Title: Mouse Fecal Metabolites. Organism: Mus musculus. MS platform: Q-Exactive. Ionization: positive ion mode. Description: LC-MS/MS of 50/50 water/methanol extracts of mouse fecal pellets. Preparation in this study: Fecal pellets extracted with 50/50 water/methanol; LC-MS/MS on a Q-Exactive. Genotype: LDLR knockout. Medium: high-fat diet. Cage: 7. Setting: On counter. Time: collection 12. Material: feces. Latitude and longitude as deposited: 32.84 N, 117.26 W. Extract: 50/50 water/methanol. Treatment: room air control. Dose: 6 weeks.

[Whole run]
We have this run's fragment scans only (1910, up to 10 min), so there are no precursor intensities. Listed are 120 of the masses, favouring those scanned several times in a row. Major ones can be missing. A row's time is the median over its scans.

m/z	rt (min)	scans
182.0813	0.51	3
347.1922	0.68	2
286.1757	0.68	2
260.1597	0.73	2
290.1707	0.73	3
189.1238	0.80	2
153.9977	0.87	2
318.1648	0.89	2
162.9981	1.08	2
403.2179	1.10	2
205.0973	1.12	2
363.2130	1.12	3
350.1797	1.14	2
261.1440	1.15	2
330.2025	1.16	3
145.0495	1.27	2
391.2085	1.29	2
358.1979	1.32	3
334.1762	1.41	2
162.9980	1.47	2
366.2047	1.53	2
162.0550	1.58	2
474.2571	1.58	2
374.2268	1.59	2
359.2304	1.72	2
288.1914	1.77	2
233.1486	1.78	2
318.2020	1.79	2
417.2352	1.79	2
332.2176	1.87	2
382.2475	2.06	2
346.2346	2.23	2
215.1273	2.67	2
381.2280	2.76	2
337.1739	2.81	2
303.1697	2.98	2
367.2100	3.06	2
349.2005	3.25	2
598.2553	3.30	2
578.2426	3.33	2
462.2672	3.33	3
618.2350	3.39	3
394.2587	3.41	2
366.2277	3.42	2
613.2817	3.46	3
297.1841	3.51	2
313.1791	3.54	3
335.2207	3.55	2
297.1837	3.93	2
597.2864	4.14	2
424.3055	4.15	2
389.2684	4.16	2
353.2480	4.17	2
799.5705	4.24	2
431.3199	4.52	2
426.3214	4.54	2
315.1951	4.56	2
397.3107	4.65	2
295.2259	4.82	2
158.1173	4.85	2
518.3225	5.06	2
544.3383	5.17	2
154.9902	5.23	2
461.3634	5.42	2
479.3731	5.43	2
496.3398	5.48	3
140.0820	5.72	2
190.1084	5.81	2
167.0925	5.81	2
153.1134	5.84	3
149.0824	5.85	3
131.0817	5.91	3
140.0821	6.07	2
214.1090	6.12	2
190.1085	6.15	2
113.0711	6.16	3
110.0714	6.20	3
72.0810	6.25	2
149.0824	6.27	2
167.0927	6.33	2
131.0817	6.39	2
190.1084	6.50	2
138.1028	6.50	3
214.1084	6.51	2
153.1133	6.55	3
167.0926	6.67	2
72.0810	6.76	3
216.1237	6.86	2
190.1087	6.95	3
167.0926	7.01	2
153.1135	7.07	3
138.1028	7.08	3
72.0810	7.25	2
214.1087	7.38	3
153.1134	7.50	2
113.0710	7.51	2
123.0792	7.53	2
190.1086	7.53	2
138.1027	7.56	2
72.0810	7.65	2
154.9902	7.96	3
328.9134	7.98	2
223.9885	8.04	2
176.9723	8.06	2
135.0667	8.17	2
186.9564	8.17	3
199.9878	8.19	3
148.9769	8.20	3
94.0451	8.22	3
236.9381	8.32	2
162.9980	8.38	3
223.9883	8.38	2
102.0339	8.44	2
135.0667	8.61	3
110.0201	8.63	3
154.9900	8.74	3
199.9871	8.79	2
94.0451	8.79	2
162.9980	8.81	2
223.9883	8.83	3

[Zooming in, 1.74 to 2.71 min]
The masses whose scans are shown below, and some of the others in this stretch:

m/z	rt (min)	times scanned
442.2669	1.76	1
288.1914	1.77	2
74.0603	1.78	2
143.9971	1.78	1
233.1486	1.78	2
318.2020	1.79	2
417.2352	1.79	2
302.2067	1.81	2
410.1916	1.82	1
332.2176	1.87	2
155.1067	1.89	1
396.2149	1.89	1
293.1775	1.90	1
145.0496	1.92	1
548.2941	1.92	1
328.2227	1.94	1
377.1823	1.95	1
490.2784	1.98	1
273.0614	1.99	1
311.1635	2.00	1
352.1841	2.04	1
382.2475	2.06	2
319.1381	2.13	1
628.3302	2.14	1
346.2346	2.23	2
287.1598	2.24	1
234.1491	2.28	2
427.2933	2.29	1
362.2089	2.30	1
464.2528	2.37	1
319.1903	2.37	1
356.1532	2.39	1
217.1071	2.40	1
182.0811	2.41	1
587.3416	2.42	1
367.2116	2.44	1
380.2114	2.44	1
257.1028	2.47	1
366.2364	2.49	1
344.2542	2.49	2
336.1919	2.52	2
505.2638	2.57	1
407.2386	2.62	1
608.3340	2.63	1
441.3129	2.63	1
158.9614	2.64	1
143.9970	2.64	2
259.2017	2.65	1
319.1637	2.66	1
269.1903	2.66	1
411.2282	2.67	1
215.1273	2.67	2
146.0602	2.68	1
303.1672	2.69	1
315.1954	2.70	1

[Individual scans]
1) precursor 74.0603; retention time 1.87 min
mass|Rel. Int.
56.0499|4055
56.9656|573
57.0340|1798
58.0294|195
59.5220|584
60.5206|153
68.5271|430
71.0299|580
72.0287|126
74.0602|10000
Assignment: C3H8NO+; most likely C3H7NO as [M+H]+. No structure assigned.
Candidates for C3H7NO [M+H]+, with the chance of each:
  Aminoacetone, CC(=O)CN: 0.27
  Propanamide, CCC(N)=O: 0.04
  3-Aminopropanal, NCCC=O: 0.03
  none of these: 0.66
Peaks:
  56.0499 = C3H6N+ (H2O lost)
  57.0340 = C3H5O+ (NH3 lost)
  58.0294 = C2H4NO+ (CH4 lost)
  74.0602 = C3H8NO+ (precursor)

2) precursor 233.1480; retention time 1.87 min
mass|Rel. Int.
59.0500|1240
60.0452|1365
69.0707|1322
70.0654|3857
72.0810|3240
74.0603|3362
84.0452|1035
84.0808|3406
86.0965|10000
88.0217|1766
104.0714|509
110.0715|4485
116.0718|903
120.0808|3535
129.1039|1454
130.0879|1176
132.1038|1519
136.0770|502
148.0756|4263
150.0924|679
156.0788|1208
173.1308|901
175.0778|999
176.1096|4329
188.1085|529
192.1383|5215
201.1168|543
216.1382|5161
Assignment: C10H21N2O4+; most likely C10H20N2O4 as [M+H]+. No structure assigned. Class: Carboxylic acids and derivatives. A better scan would help confirm this.
Candidates for C10H20N2O4 [M+H]+, with the chance of each:
  Threonylleucine, CC(C)CC(NC(=O)C(N)C(C)O)C(=O)O: 0.15
  Thr-Ile, CCC(C)C(NC(=O)C(N)C(C)O)C(=O)O: 0.08
  none of these: 0.77
Peaks:
  59.0500 = C3H7O+
  60.0452 = C2H6NO+
  69.0707 = C5H9+
  70.0654 = C4H8N+
  72.0810 = C4H10N+
  74.0603 = C3H8NO+
  84.0452 = C4H6NO+
  84.0808 = C5H10N+
  86.0965 = C5H12N+
  104.0714 = C4H10NO2+
  116.0718 = C5H10NO2+
  120.0808 = C8H10N+
  148.0756 = C9H10NO+
  150.0924 = C9H12NO+

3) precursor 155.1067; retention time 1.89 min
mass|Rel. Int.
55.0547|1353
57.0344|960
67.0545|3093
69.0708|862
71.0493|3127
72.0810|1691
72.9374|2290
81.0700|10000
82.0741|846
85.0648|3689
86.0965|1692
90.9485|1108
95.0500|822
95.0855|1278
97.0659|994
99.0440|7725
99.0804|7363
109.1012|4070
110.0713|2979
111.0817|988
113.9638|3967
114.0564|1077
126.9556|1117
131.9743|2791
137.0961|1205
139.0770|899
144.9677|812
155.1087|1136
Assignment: Precursor loses H2O to 137.0961, CH2O2 to 109.1012, C4H8 to 99.0440, C2H4O2 to 95.0855. Fragments with one fitting formula: 109.1012 C8H13+, 97.0659 C6H9O+, 95.0855 C7H11+, 95.0500 C6H7O+, 86.0965 C5H12N+, 81.0700 C6H9+, 69.0708 C5H9+, 67.0545 C5H7+, 57.0344 C3H5O+, 55.0547 C4H7+. No formula scored well. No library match.

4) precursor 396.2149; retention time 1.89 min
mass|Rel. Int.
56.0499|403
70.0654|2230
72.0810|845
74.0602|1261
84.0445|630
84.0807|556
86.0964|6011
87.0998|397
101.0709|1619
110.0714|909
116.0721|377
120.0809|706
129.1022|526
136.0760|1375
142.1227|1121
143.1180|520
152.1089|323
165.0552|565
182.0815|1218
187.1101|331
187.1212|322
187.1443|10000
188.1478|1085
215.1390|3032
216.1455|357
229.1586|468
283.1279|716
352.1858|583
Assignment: C19H30N3O6+; most likely C19H29N3O6 as [M+H]+. No structure assigned.
Candidates for C19H29N3O6 [M+H]+, with the chance of each:
  Thr-Leu-Tyr, CC(C)CC(NC(=O)C(N)C(C)O)C(=O)NC(Cc1ccc(O)cc1)C(=O)O: 0.27
  Thr-Ile-Tyr, CCC(C)C(NC(=O)C(N)C(C)O)C(=O)NC(Cc1ccc(O)cc1)C(=O)O: 0.11
  none of these: 0.62
Peaks:
  56.0499 = C3H6N+
  70.0654 = C4H8N+
  72.0810 = C4H10N+
  74.0602 = C3H8NO+
  84.0445 = C4H6NO+
  84.0807 = C5H10N+
  86.0964 = C5H12N+
  101.0709 = C4H9N2O+
  110.0714 = C5H8N3+
  120.0809 = C8H10N+
  129.1022 = C6H13N2O+
  136.0760 = C8H10NO+
  142.1227 = C8H16NO+
  143.1180 = C7H15N2O+
  165.0552 = C9H9O3+
  182.0815 = C9H12NO3+
  187.1443 = C9H19N2O2+
  215.1390 = C10H19N2O3+
  229.1586 = C16H21O+
  283.1279 = C13H19N2O5+
  352.1858 = C17H26N3O5+ (C2H4O lost)

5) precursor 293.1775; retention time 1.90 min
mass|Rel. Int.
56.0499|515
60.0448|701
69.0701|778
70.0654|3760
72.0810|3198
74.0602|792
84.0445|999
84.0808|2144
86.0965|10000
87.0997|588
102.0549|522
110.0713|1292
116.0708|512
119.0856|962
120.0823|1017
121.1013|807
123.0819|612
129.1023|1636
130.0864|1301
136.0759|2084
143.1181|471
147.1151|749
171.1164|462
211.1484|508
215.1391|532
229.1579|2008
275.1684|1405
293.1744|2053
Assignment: Tentative formulas, best first: C17H26ClN2+ 0.95. The first would be C17H25ClN2 as [M+H]+. If C17H26ClN2+: peaks explained: 171.1164 C13H15+, 121.1013 C9H13+, 119.0856 C9H11+, 86.0965 C5H12N+, 84.0808 C5H10N+, 72.0810 C4H10N+, 70.0654 C4H8N+, 69.0701 C5H9+, 56.0499 C3H6N+. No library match.

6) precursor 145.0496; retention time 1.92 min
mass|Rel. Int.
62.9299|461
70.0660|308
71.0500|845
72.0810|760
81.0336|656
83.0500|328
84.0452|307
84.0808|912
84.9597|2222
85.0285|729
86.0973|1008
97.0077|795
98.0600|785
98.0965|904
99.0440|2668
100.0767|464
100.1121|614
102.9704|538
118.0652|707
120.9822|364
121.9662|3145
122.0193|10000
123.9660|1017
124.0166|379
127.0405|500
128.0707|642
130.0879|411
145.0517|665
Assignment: Precursor loses CH2O2 to 99.0440. Fragments with one fitting formula: 85.0285 C4H5O2+, 71.0500 C4H7O+. No formula scored well. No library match.

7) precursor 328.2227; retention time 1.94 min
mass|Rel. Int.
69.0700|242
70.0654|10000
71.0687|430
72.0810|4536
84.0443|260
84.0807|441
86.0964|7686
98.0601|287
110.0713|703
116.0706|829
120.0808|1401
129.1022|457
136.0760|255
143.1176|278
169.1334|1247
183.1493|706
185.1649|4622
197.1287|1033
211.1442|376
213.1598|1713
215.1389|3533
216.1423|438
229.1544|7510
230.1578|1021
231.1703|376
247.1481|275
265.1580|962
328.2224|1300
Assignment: C16H30N3O4+; most likely C16H29N3O4 as [M+H]+. No structure assigned.
Candidates for C16H29N3O4 [M+H]+, with the chance of each:
  Diprotin B, CC(C)CC(NC(=O)C1CCCN1C(=O)C(N)C(C)C)C(=O)O: 0.18
  CCC(C)C(NC(=O)C1CCCN1C(=O)C(N)C(C)C)C(=O)O: 0.13
  none of these: 0.69
Peaks:
  70.0654 = C4H8N+
  72.0810 = C4H10N+
  84.0807 = C5H10N+
  86.0964 = C5H12N+
  110.0713 = C5H8N3+
  116.0706 = C5H10NO2+
  120.0808 = C8H10N+
  129.1022 = C6H13N2O+
  169.1334 = C9H17N2O+
  183.1493 = C10H19N2O+
  185.1649 = C10H21N2O+
  197.1287 = C10H17N2O2+
  213.1598 = C11H21N2O2+
  215.1389 = C10H19N2O3+
  229.1544 = C11H21N2O3+ (C5H9NO lost)
  328.2224 = C16H30N3O4+ (precursor)

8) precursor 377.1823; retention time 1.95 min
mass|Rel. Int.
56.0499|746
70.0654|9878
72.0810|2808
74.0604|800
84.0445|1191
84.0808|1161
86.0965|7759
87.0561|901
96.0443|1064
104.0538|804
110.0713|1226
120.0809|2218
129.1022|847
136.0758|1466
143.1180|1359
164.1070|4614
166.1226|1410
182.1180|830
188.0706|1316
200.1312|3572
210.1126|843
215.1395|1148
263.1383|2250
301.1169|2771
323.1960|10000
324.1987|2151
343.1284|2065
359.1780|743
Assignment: C15H29N4O5S+; most likely C15H28N4O5S as [M+H]+. No structure assigned. A better scan would help confirm this.
Peaks:
  56.0499 = C3H6N+
  70.0654 = C4H8N+
  72.0810 = C4H10N+
  74.0604 = C3H8NO+
  84.0445 = C4H6NO+
  84.0808 = C5H10N+
  86.0965 = C5H12N+
  87.0561 = C3H7N2O+
  96.0443 = C5H6NO+
  104.0538 = C4H10NS+
  110.0713 = C5H8N3+
  120.0809 = C8H10N+
  129.1022 = C6H13N2O+
  136.0758 = C8H10NO+
  143.1180 = C7H15N2O+
  164.1070 = C10H14NO+
  166.1226 = C10H16NO+
  182.1180 = C10H16NO2+
  188.0706 = C11H10NO2+
  200.1312 = C13H16N2+•
  210.1126 = C11H16NO3+
  215.1395 = C10H19N2O3+
  263.1383 = C14H19N2O3+

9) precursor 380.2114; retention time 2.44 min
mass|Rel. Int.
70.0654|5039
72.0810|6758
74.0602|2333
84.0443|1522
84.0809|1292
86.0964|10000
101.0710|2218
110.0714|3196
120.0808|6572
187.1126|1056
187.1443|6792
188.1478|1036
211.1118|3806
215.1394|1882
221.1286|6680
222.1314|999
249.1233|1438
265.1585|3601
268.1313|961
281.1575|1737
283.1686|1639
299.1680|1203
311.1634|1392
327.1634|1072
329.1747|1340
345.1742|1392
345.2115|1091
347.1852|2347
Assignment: Precursor loses H2O + NH3 to 345.1742. Fragments with one fitting formula: 120.0808 C8H10N+, 101.0710 C4H9N2O+, 86.0964 C5H12N+, 84.0809 C5H10N+, 84.0443 C4H6NO+, 74.0602 C3H8NO+, 72.0810 C4H10N+, 70.0654 C4H8N+. No formula scored well. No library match.

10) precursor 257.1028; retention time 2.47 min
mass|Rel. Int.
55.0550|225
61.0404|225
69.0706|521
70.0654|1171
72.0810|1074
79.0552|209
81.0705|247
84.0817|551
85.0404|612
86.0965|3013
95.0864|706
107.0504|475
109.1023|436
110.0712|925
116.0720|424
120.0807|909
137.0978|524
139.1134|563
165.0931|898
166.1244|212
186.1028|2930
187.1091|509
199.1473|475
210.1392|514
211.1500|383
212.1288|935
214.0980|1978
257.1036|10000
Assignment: Best ion formula, uncertain: C13H13N4O2+.

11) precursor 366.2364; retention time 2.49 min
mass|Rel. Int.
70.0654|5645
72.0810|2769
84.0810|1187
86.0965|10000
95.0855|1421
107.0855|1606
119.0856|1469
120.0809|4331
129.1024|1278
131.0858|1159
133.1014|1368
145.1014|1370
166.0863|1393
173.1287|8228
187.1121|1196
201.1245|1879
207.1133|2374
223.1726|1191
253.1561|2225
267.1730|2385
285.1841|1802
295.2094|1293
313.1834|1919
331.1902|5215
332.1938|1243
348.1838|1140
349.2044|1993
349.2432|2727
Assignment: C17H33N3NaO4+; most likely C17H33N3O4 as [M+Na]+. No structure assigned. A better scan would help confirm this.
Peaks:
  70.0654 = C4H8N+
  72.0810 = C4H10N+
  84.0810 = C5H10N+
  86.0965 = C5H12N+
  95.0855 = C7H11+
  107.0855 = C8H11+
  119.0856 = C9H11+
  120.0809 = C8H10N+
  129.1024 = C6H13N2O+
  131.0858 = C10H11+
  133.1014 = C10H13+
  145.1014 = C11H13+
  166.0863 = C9H12NO2+
  173.1287 = C8H17N2O2+
  187.1121 = C13H15O+

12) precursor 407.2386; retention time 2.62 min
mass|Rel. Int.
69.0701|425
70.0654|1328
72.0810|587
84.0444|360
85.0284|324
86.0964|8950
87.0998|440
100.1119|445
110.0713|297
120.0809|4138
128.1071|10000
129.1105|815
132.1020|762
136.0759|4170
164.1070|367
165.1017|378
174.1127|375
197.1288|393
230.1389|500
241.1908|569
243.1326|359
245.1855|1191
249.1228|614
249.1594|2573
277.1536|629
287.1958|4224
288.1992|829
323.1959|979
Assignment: Precursor loses C6H10O5 to 245.1855. Fragments with one fitting formula: 120.0809 C8H10N+, 86.0964 C5H12N+, 72.0810 C4H10N+, 70.0654 C4H8N+. Tentative formulas, best first: C18H35N2O8+ 0.14. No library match.

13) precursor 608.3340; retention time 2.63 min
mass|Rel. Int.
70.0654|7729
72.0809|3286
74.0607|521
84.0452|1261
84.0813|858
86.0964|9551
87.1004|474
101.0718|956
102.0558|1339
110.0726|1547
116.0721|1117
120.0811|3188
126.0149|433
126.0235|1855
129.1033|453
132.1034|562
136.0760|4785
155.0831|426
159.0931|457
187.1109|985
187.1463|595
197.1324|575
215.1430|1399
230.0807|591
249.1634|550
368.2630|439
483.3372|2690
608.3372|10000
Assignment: Fragments with one fitting formula: 120.0811 C8H10N+, 102.0558 C4H8NO2+, 101.0718 C4H9N2O+, 86.0964 C5H12N+, 84.0813 C5H10N+, 84.0452 C4H6NO+, 74.0607 C3H8NO+, 72.0809 C4H10N+, 70.0654 C4H8N+. No formula scored well. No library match.

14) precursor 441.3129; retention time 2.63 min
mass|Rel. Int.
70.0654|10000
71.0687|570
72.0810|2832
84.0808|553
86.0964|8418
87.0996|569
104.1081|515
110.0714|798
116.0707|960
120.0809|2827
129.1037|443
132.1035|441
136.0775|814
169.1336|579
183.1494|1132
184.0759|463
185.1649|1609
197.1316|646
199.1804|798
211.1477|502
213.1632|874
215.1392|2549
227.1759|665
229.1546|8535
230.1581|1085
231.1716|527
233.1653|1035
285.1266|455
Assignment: Fragments with one fitting formula: 120.0809 C8H10N+, 116.0707 C5H10NO2+, 104.1081 C5H14NO+, 86.0964 C5H12N+, 84.0808 C5H10N+, 72.0810 C4H10N+, 70.0654 C4H8N+. Tentative formulas, best first: C24H45N2O3S+ 0.10; C27H41N2O3+ 0.09. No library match.

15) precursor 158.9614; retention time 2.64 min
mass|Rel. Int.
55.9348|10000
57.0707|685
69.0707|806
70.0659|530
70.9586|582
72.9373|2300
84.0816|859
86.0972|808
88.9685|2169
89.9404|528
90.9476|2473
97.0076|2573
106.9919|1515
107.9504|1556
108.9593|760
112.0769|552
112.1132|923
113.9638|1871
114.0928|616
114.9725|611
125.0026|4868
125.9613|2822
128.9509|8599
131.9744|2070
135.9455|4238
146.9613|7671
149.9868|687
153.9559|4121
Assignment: Likely salt cluster ion.

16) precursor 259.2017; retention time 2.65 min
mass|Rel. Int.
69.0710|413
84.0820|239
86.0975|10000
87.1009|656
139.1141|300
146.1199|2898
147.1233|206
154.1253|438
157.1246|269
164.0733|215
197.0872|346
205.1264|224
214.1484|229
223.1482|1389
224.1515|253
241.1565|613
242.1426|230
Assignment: C13H27N2O3+; most likely C13H26N2O3 as [M+H]+. No structure assigned. Class: Carboxylic acids and derivatives. A better scan would help confirm this.
Peaks:
  69.0710 = C5H9+
  86.0975 = C5H12N+

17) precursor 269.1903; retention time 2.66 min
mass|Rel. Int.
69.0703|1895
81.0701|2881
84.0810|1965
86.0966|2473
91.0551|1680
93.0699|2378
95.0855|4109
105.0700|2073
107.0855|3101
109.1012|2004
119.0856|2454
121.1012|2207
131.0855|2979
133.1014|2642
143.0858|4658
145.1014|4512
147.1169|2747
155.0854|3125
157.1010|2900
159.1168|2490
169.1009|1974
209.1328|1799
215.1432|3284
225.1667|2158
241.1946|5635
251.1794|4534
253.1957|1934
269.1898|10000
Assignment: Precursor loses H2O to 251.1794, CO to 241.1946. Fragments with one fitting formula: 169.1009 C13H13+, 159.1168 C12H15+, 157.1010 C12H13+, 155.0854 C12H11+, 147.1169 C11H15+, 145.1014 C11H13+, 143.0858 C11H11+, 133.1014 C10H13+, 131.0855 C10H11+, 121.1012 C9H13+, 119.0856 C9H11+, 109.1012 C8H13+, 107.0855 C8H11+, 105.0700 C8H9+, 95.0855 C7H11+, 93.0699 C7H9+, 91.0551 C7H7+, 81.0701 C6H9+, 69.0703 C5H9+. No formula scored well. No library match.

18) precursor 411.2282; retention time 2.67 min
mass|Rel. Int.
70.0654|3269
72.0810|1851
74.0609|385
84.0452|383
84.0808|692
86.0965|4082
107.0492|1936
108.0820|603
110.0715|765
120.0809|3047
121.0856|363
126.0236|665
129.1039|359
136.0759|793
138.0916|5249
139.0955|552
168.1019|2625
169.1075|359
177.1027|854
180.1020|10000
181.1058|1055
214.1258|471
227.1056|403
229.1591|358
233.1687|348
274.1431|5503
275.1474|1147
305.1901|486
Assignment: C24H31N2O4+; most likely C24H30N2O4 as [M+H]+. No structure assigned. A better scan would help confirm this.
Peaks:
  70.0654 = C4H8N+
  72.0810 = C4H10N+
  84.0808 = C5H10N+
  86.0965 = C5H12N+
  107.0492 = C7H7O+
  108.0820 = C7H10N+
  120.0809 = C8H10N+
  136.0759 = C8H10NO+
  138.0916 = C8H12NO+
  168.1019 = C9H14NO2+
  177.1027 = C10H13N2O+
  180.1020 = C10H14NO2+
  227.1056 = C15H15O2+
  274.1431 = C16H20NO3+
  305.1901 = C22H25O+

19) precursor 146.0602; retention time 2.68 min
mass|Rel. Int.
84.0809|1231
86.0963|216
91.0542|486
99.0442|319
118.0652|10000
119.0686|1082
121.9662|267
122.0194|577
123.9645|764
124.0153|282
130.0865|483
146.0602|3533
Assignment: Composition C9H8NO+; not identified further. Class: Indoles and derivatives. A better scan would help confirm this.
Peaks:
  91.0542 = C7H7+ (C2HNO lost)
  118.0652 = C8H8N+ (CO lost)
  146.0602 = C9H8NO+ (precursor)

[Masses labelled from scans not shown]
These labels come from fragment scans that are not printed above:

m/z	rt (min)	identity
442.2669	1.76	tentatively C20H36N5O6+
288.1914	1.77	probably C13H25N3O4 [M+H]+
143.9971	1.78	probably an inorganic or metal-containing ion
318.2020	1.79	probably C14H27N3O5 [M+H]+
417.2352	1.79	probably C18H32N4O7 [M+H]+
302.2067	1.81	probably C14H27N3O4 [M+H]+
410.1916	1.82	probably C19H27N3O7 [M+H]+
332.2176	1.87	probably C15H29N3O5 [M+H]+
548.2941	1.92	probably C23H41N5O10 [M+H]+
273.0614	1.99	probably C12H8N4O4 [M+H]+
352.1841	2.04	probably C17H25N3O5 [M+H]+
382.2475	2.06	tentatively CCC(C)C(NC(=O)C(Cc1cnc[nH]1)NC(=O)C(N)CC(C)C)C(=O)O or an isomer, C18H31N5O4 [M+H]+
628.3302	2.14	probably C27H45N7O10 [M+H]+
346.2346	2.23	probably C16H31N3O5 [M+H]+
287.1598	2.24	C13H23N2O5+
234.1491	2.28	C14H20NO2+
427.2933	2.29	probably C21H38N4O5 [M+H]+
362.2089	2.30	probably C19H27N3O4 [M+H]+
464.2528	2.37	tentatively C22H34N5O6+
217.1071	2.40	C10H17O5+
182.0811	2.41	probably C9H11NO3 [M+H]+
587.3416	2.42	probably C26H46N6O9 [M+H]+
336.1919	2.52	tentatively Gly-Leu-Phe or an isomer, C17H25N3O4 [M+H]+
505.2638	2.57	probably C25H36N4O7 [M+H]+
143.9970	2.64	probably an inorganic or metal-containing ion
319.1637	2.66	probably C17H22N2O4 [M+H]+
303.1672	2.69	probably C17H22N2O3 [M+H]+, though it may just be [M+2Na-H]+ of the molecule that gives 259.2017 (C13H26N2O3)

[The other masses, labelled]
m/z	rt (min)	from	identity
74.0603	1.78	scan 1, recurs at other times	probably C3H7NO [M+H]+ (perhaps background, or a peak's tail)
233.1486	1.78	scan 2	probably C10H20N2O4 [M+H]+
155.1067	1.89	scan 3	unknown
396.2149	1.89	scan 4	probably C19H29N3O6 [M+H]+
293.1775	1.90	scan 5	unknown
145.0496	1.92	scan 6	unknown
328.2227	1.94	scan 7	probably C16H29N3O4 [M+H]+
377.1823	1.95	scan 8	probably C15H28N4O5S [M+H]+
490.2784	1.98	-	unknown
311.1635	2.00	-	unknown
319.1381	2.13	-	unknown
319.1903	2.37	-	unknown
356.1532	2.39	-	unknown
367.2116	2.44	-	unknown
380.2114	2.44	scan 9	unknown
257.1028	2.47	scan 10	tentatively C13H13N4O2+
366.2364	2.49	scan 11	probably C17H33N3O4 [M+Na]+
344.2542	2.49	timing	probably [M+H]+ of the molecule that gives 366.2364 (C17H33N3O4)
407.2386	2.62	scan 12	unknown
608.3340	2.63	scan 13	unknown
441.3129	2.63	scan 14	unknown
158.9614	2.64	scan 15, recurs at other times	probably a salt cluster ion (perhaps background, or a peak's tail)
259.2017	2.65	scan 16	probably C13H26N2O3 [M+H]+
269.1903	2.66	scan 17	unknown
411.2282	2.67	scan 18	probably C24H30N2O4 [M+H]+
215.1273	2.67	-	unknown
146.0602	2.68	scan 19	probably C9H8NO+
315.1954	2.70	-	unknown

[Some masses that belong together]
- At 2.49 min, 2 masses probably come from one molecule, C17H33N3O4: 366.2364 [M+Na]+ and 344.2542 [M+H]+.